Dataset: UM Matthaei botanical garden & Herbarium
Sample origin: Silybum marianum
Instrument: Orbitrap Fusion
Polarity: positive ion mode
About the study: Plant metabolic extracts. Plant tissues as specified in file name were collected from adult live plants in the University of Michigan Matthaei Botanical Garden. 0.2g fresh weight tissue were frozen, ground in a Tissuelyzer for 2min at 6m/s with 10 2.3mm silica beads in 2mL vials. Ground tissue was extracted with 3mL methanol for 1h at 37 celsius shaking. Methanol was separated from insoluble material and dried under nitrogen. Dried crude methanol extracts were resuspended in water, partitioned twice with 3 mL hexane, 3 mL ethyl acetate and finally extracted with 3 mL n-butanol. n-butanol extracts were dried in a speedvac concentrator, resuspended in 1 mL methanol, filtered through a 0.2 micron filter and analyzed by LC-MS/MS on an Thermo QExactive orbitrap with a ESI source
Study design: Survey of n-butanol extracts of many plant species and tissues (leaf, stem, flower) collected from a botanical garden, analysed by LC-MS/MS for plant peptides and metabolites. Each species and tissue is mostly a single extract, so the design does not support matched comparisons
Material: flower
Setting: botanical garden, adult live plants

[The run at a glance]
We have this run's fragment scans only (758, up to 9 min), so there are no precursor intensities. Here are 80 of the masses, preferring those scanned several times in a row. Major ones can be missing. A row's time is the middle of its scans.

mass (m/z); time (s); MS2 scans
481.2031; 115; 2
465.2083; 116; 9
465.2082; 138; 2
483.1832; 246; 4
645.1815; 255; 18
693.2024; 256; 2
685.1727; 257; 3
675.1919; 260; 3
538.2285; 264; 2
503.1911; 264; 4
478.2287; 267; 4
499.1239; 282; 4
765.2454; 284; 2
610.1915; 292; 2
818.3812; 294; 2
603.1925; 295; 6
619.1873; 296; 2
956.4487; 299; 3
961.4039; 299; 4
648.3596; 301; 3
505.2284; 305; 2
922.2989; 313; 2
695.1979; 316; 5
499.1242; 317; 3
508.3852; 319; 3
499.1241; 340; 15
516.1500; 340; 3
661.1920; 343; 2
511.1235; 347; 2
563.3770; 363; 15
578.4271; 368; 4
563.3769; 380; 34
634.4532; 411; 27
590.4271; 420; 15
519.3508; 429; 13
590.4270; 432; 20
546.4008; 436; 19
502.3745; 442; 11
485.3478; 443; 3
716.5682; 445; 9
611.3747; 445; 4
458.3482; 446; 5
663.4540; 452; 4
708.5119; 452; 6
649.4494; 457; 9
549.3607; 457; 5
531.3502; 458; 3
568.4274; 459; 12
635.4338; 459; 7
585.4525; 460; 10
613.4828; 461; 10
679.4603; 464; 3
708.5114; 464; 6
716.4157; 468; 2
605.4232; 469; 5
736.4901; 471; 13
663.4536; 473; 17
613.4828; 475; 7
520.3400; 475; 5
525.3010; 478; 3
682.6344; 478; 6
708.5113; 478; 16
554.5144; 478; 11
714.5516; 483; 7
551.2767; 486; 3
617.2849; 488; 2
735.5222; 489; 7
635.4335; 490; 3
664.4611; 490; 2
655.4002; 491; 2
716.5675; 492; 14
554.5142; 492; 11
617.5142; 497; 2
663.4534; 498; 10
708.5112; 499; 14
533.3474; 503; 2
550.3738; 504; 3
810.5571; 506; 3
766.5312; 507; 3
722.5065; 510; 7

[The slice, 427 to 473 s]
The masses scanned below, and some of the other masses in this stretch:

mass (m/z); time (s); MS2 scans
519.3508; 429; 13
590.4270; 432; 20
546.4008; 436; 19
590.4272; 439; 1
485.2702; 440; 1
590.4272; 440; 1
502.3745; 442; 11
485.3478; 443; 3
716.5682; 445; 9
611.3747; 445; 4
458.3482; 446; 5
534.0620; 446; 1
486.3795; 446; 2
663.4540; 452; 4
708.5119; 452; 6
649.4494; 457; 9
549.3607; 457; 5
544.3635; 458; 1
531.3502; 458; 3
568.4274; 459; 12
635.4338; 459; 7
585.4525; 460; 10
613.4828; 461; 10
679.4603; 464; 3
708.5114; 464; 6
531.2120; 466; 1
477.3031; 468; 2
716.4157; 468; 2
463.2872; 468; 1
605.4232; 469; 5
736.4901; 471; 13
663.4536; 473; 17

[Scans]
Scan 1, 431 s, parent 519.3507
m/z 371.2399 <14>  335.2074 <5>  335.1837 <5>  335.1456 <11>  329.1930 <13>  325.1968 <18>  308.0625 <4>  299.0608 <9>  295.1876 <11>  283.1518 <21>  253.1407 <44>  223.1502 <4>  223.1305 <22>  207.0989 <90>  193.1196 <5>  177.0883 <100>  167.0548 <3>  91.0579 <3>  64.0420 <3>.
No confident formula. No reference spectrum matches.

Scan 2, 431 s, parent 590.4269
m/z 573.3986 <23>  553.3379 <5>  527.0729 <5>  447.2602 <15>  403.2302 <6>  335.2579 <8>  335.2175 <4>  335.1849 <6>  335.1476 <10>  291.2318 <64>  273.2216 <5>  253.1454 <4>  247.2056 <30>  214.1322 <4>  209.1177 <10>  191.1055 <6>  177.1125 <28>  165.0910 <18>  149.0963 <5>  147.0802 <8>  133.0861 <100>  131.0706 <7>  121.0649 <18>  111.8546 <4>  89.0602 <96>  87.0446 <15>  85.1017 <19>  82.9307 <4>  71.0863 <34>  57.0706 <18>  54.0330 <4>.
[M+NH4]+ of C31H56O9; a weak lead is CCCCCCCCCc1ccc(OCCOCCOCCOCCOCCOCCOCCOCCO)cc1 or something close to it. Confidence 0.52. Class: Phenol ethers.
Peak assignments: 57.0706 C4H9+; 71.0863 C5H11+; 85.1017 C6H13+; 87.0446 C4H7O2+; 121.0649 C8H9O+; 131.0706 C6H11O3+; 147.0802 C10H11O+; 149.0963 C10H13O+; 165.0910 C10H13O2+; 209.1177 C12H17O3+; 247.2056 C17H27O+; 273.2216 C19H29O+; 291.2318 C19H31O2+; 447.2602 C22H39O9+ loss of C9H21N; 573.3986 C31H57O9+ loss of NH3
Chance of each structure for C31H56O9 [M+NH4]+: CCCCCCCCCc1ccc(OCCOCCOCCOCCOCCOCCOCCOCCO)cc1, p=0.30; CCCCCCC(C)(C)c1ccc(OCCOCCOCCOCCOCCOCCOCCOCCO)cc1, p=0.20; not listed, p=0.50

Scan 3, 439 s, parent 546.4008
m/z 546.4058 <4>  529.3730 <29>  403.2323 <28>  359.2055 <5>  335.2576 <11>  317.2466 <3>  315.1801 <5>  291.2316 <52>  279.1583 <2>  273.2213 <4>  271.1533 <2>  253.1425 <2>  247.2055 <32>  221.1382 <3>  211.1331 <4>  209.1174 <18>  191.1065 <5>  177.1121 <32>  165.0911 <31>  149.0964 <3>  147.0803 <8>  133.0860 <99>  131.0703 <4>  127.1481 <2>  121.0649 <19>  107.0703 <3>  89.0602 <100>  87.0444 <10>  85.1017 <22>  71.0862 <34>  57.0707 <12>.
[M+NH4]+ of C29H52O8; a weak lead is CCCCCCCCCc1ccc(OCCOCCOCCOCCOCCOCCOCCO)cc1 or something close to it. Confidence 0.52. Class: Benzene and substituted derivatives.
Peak assignments: 57.0707 C4H9+; 71.0862 C5H11+; 85.1017 C6H13+; 87.0444 C4H7O2+; 121.0649 C8H9O+; 131.0703 C6H11O3+; 147.0803 C10H11O+; 165.0911 C10H13O2+; 191.1065 C12H15O2+; 209.1174 C12H17O3+; 247.2055 C17H27O+; 273.2213 C19H29O+; 291.2316 C19H31O2+; 315.1801 C16H27O6+; 359.2055 C18H31O7+ loss of C11H25NO; 403.2323 C20H35O8+ loss of C9H21N; 529.3730 C29H53O8+ loss of NH3; 546.4058 C29H56NO8+ precursor
Chance of each structure for C29H52O8 [M+NH4]+: CCCCCCCCCc1ccc(OCCOCCOCCOCCOCCOCCOCCO)cc1, p=0.22; CCCCCCC(C)(C)c1ccc(OCCOCCOCCOCCOCCOCCOCCO)cc1, p=0.18; not listed, p=0.60

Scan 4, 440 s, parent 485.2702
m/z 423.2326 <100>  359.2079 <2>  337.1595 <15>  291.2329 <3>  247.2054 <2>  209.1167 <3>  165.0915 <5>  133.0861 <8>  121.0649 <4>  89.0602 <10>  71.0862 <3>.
Small ions: 133.0861 C6H13O3+, 89.0602 C4H9O2+. Formula candidates: C20H41N2O11+ 0.43; C32H37O4+ 0.11. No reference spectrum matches.

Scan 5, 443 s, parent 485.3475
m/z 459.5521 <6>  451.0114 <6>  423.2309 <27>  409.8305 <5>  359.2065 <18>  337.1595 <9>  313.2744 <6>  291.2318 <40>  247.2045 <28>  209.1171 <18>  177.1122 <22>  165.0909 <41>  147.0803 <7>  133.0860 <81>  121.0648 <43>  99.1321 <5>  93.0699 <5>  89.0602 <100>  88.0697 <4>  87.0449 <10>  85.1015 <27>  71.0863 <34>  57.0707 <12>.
[M+H]+ of C27H48O7; a weak lead is CCCCCCCCCc1ccc(OCCOCCOCCOCCOCCOCCO)cc1 or something close to it. Confidence 0.53. Class: Phenol ethers.
Peak assignments: 57.0707 C4H9+; 71.0863 C5H11+; 85.1015 C6H13+; 87.0449 C4H7O2+; 93.0699 C7H9+; 121.0648 C8H9O+; 147.0803 C10H11O+; 165.0909 C10H13O2+; 209.1171 C12H17O3+; 291.2318 C19H31O2+ loss of C8H18O5; 313.2744 C19H37O3+ loss of C8H12O4; 359.2065 C18H31O7+ loss of C9H18
Chance of each structure for C27H48O7 [M+H]+: CCCCCCCCCc1ccc(OCCOCCOCCOCCOCCOCCO)cc1, p=0.32; CCCCCCC(C)(C)c1ccc(OCCOCCOCCOCCOCCOCCO)cc1, p=0.12; CCC(C)CCC(CC)c1ccc(OCCOCCOCCOCCOCCOCCO)cc1, p=0.04; not listed, p=0.52

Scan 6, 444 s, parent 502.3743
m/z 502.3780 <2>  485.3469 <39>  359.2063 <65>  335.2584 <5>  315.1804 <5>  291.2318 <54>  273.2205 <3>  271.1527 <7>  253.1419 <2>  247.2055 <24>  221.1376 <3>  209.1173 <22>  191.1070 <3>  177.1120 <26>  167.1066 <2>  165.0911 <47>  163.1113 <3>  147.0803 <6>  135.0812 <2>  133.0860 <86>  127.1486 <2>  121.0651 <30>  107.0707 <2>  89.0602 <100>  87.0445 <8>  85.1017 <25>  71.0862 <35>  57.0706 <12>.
Appears at about the same time as scan 5, and the two masses fit one molecule, C27H48O7, as [M+H]+ there and [M+NH4]+ here. That would make the ion C27H52NO7+.
Peak assignments: 57.0706 C4H9+; 71.0862 C5H11+; 85.1017 C6H13+; 87.0445 C4H7O2+; 121.0651 C8H9O+; 147.0803 C10H11O+; 165.0911 C10H13O2+; 209.1173 C12H17O3+; 247.2055 C17H27O+; 315.1804 C16H27O6+ loss of C11H25NO; 359.2063 C18H31O7+ loss of C9H21N; 485.3469 C27H49O7+ loss of NH3; 502.3780 C27H52NO7+ precursor
Chance of each structure for C27H48O7 [M+NH4]+: CCCCCCC(C)(C)c1ccc(OCCOCCOCCOCCOCCOCCO)cc1, p=0.21; CCCCCCCCCc1ccc(OCCOCCOCCOCCOCCOCCO)cc1, p=0.14; not listed, p=0.65

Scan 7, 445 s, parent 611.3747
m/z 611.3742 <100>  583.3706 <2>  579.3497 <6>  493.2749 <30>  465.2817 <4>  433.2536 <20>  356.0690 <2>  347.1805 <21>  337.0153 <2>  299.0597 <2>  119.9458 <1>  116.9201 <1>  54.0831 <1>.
Ion formula probably C31H56NaO10+. Another ion of the same compound would help confirm this.

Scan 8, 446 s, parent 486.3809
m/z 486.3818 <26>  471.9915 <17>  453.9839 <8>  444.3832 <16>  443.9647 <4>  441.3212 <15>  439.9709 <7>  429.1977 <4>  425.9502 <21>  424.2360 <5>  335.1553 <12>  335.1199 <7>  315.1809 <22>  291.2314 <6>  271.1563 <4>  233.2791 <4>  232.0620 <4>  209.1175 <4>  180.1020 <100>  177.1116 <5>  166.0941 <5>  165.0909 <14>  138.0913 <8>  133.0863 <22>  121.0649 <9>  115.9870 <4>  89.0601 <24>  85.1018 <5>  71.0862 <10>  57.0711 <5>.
Ion formula probably C27H52NO6+. A better scan would help confirm this. Confidence 0.85.
Peak assignments: 71.0862 C5H11+; 85.1018 C6H13+; 121.0649 C8H9O+; 165.0909 C10H13O2+; 180.1020 C10H14NO2+; 209.1175 C12H17O3+; 315.1809 C16H27O6+ loss of C11H25N; 441.3212 C25H45O6+ loss of C2H7N; 486.3818 C27H52NO6+ precursor

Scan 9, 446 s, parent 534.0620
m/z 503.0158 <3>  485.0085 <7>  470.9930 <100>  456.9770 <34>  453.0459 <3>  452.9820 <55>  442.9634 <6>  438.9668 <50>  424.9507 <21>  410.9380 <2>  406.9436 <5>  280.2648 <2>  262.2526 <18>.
Likely inorganic or metal-containing ion. Confidence 0.80.

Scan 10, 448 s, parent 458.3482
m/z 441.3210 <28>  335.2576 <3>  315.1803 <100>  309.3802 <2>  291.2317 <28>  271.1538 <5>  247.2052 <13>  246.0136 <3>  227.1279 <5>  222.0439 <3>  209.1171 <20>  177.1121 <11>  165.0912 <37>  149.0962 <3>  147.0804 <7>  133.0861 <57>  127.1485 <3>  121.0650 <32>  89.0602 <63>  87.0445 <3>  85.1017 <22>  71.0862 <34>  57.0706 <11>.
Ion C25H48NO6+, likely [M+NH4]+ of C25H44O6; structure open. Confidence 0.98. Class: Benzene and substituted derivatives.
Peak assignments: 57.0706 C4H9+; 71.0862 C5H11+; 85.1017 C6H13+; 121.0650 C8H9O+; 147.0804 C10H11O+; 165.0912 C10H13O2+; 209.1171 C12H17O3+; 227.1279 C12H19O4+; 247.2052 C17H27O+; 271.1538 C14H23O5+ loss of C11H25NO; 315.1803 C16H27O6+ loss of C9H21N; 441.3210 C25H45O6+ loss of NH3
Chance of each structure for C25H44O6 [M+NH4]+: CCCCCCC(C)(C)c1ccc(OCCOCCOCCOCCOCCO)cc1, p=0.28; CCCCCCCCCc1ccc(OCCOCCOCCOCCOCCO)cc1, p=0.14; not listed, p=0.58

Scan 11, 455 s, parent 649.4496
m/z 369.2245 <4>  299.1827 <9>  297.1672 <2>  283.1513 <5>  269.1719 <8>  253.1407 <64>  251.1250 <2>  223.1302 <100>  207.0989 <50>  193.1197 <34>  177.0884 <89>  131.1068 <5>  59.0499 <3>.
Ion C32H66NaO11+, likely [M+Na]+ of C32H66O11; structure open. Another ion of the same compound would help confirm this. Confidence 0.70.
Peak assignments: 131.1068 C7H15O2+; 269.1719 C13H26NaO4+; 299.1827 C14H28NaO5+

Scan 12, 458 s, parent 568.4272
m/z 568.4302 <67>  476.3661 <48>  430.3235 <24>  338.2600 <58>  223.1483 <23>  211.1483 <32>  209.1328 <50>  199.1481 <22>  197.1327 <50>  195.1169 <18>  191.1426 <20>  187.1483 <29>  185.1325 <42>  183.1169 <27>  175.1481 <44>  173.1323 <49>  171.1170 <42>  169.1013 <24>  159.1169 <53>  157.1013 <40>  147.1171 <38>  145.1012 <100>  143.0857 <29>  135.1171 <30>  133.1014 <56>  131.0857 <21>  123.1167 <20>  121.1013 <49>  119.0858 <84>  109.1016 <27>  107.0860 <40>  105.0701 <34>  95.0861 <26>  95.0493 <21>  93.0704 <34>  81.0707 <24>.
Small ions: 173.1323 C13H17+, 171.1170 C13H15+, 169.1013 C13H13+, 159.1169 C12H15+, 157.1013 C12H13+, 147.1171 C11H15+, 145.1012 C11H13+, 143.0857 C11H11+, 135.1171 C10H15+, 133.1014 C10H13+, 131.0857 C10H11+, 123.1167 C9H15+, 121.1013 C9H13+, 119.0858 C9H11+, 109.1016 C8H13+, 107.0860 C8H11+, 105.0701 C8H9+, 95.0861 C7H11+, 95.0493 C6H7O+, 93.0704 C7H9+, 81.0707 C6H9+. Formula candidates: C36H59NO2P+ 0.12. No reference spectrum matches.

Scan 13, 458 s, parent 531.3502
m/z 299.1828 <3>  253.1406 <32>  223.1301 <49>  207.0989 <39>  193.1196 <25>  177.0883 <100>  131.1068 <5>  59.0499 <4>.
Formula candidates: C26H52NaO9+ 0.24. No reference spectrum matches.

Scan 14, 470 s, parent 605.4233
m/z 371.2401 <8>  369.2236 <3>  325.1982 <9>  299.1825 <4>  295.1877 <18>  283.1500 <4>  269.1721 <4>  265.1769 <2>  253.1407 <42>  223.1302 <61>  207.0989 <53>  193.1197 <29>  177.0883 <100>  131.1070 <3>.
No confident formula. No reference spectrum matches.

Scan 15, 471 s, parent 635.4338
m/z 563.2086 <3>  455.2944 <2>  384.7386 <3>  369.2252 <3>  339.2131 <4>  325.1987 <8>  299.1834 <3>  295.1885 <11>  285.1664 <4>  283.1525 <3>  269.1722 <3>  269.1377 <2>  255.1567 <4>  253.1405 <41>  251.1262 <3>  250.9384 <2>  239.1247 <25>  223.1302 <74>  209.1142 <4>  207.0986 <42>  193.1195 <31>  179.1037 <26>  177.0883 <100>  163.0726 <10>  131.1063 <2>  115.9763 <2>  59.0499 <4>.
Ion formula probably C40H59O6+. A better scan would help confirm this. Some main peaks are unassigned, so the spectrum may be mixed.

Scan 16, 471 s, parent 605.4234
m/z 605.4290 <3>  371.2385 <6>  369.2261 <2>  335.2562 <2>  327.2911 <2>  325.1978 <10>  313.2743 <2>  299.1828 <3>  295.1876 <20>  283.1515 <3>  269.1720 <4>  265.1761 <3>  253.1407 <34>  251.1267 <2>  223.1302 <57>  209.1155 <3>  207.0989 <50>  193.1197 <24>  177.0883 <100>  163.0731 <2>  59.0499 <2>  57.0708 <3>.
No confident formula. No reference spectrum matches.

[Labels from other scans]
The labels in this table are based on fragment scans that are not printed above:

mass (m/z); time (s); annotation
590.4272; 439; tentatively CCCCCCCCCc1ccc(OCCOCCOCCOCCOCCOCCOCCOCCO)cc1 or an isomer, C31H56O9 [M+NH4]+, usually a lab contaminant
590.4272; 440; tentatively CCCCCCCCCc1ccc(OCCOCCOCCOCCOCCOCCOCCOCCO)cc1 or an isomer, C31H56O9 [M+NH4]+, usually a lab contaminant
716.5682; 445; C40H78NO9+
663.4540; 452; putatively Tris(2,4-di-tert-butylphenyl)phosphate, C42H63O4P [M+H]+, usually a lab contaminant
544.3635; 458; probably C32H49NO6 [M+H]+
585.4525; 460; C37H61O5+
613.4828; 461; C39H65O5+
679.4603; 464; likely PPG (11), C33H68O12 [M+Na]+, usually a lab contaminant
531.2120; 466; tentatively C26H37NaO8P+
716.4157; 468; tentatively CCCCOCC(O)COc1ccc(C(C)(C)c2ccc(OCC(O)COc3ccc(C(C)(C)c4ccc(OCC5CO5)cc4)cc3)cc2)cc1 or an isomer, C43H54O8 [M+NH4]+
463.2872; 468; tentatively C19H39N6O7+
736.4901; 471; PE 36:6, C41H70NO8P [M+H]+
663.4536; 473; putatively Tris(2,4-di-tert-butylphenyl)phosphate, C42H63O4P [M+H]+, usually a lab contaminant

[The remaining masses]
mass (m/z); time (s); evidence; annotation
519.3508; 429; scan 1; no label
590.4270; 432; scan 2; tentatively CCCCCCCCCc1ccc(OCCOCCOCCOCCOCCOCCOCCOCCO)cc1 or an isomer, C31H56O9 [M+NH4]+, usually a lab contaminant
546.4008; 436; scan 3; tentatively CCCCCCCCCc1ccc(OCCOCCOCCOCCOCCOCCOCCO)cc1 or an isomer, C29H52O8 [M+NH4]+, usually a lab contaminant
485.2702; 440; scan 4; no label
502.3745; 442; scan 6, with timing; probably [M+NH4]+ of the molecule that gives 485.3478 (tentatively CCCCCCCCCc1ccc(OCCOCCOCCOCCOCCOCCO)cc1 or an isomer), usually a lab contaminant
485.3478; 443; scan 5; tentatively CCCCCCCCCc1ccc(OCCOCCOCCOCCOCCOCCO)cc1 or an isomer, C27H48O7 [M+H]+, usually a lab contaminant
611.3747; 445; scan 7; tentatively C31H56NaO10+
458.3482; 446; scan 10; probably C25H44O6 [M+NH4]+, in a PEG-type series, so probably a contaminant
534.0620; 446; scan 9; probably an inorganic or metal-containing ion
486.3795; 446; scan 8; tentatively C27H52NO6+
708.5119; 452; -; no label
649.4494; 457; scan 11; probably C32H66O11 [M+Na]+
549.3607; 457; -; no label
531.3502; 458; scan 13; no label
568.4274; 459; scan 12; no label
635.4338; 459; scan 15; tentatively C40H59O6+ (the spectrum may be mixed)
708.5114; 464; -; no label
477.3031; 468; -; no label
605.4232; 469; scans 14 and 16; no label

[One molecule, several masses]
- At 443 s, 2 masses probably come from one molecule, tentatively CCCCCCCCCc1ccc(OCCOCCOCCOCCOCCOCCO)cc1 or an isomer (C27H48O7), usually a lab contaminant: 485.3478 [M+H]+ and 502.3745 [M+NH4]+.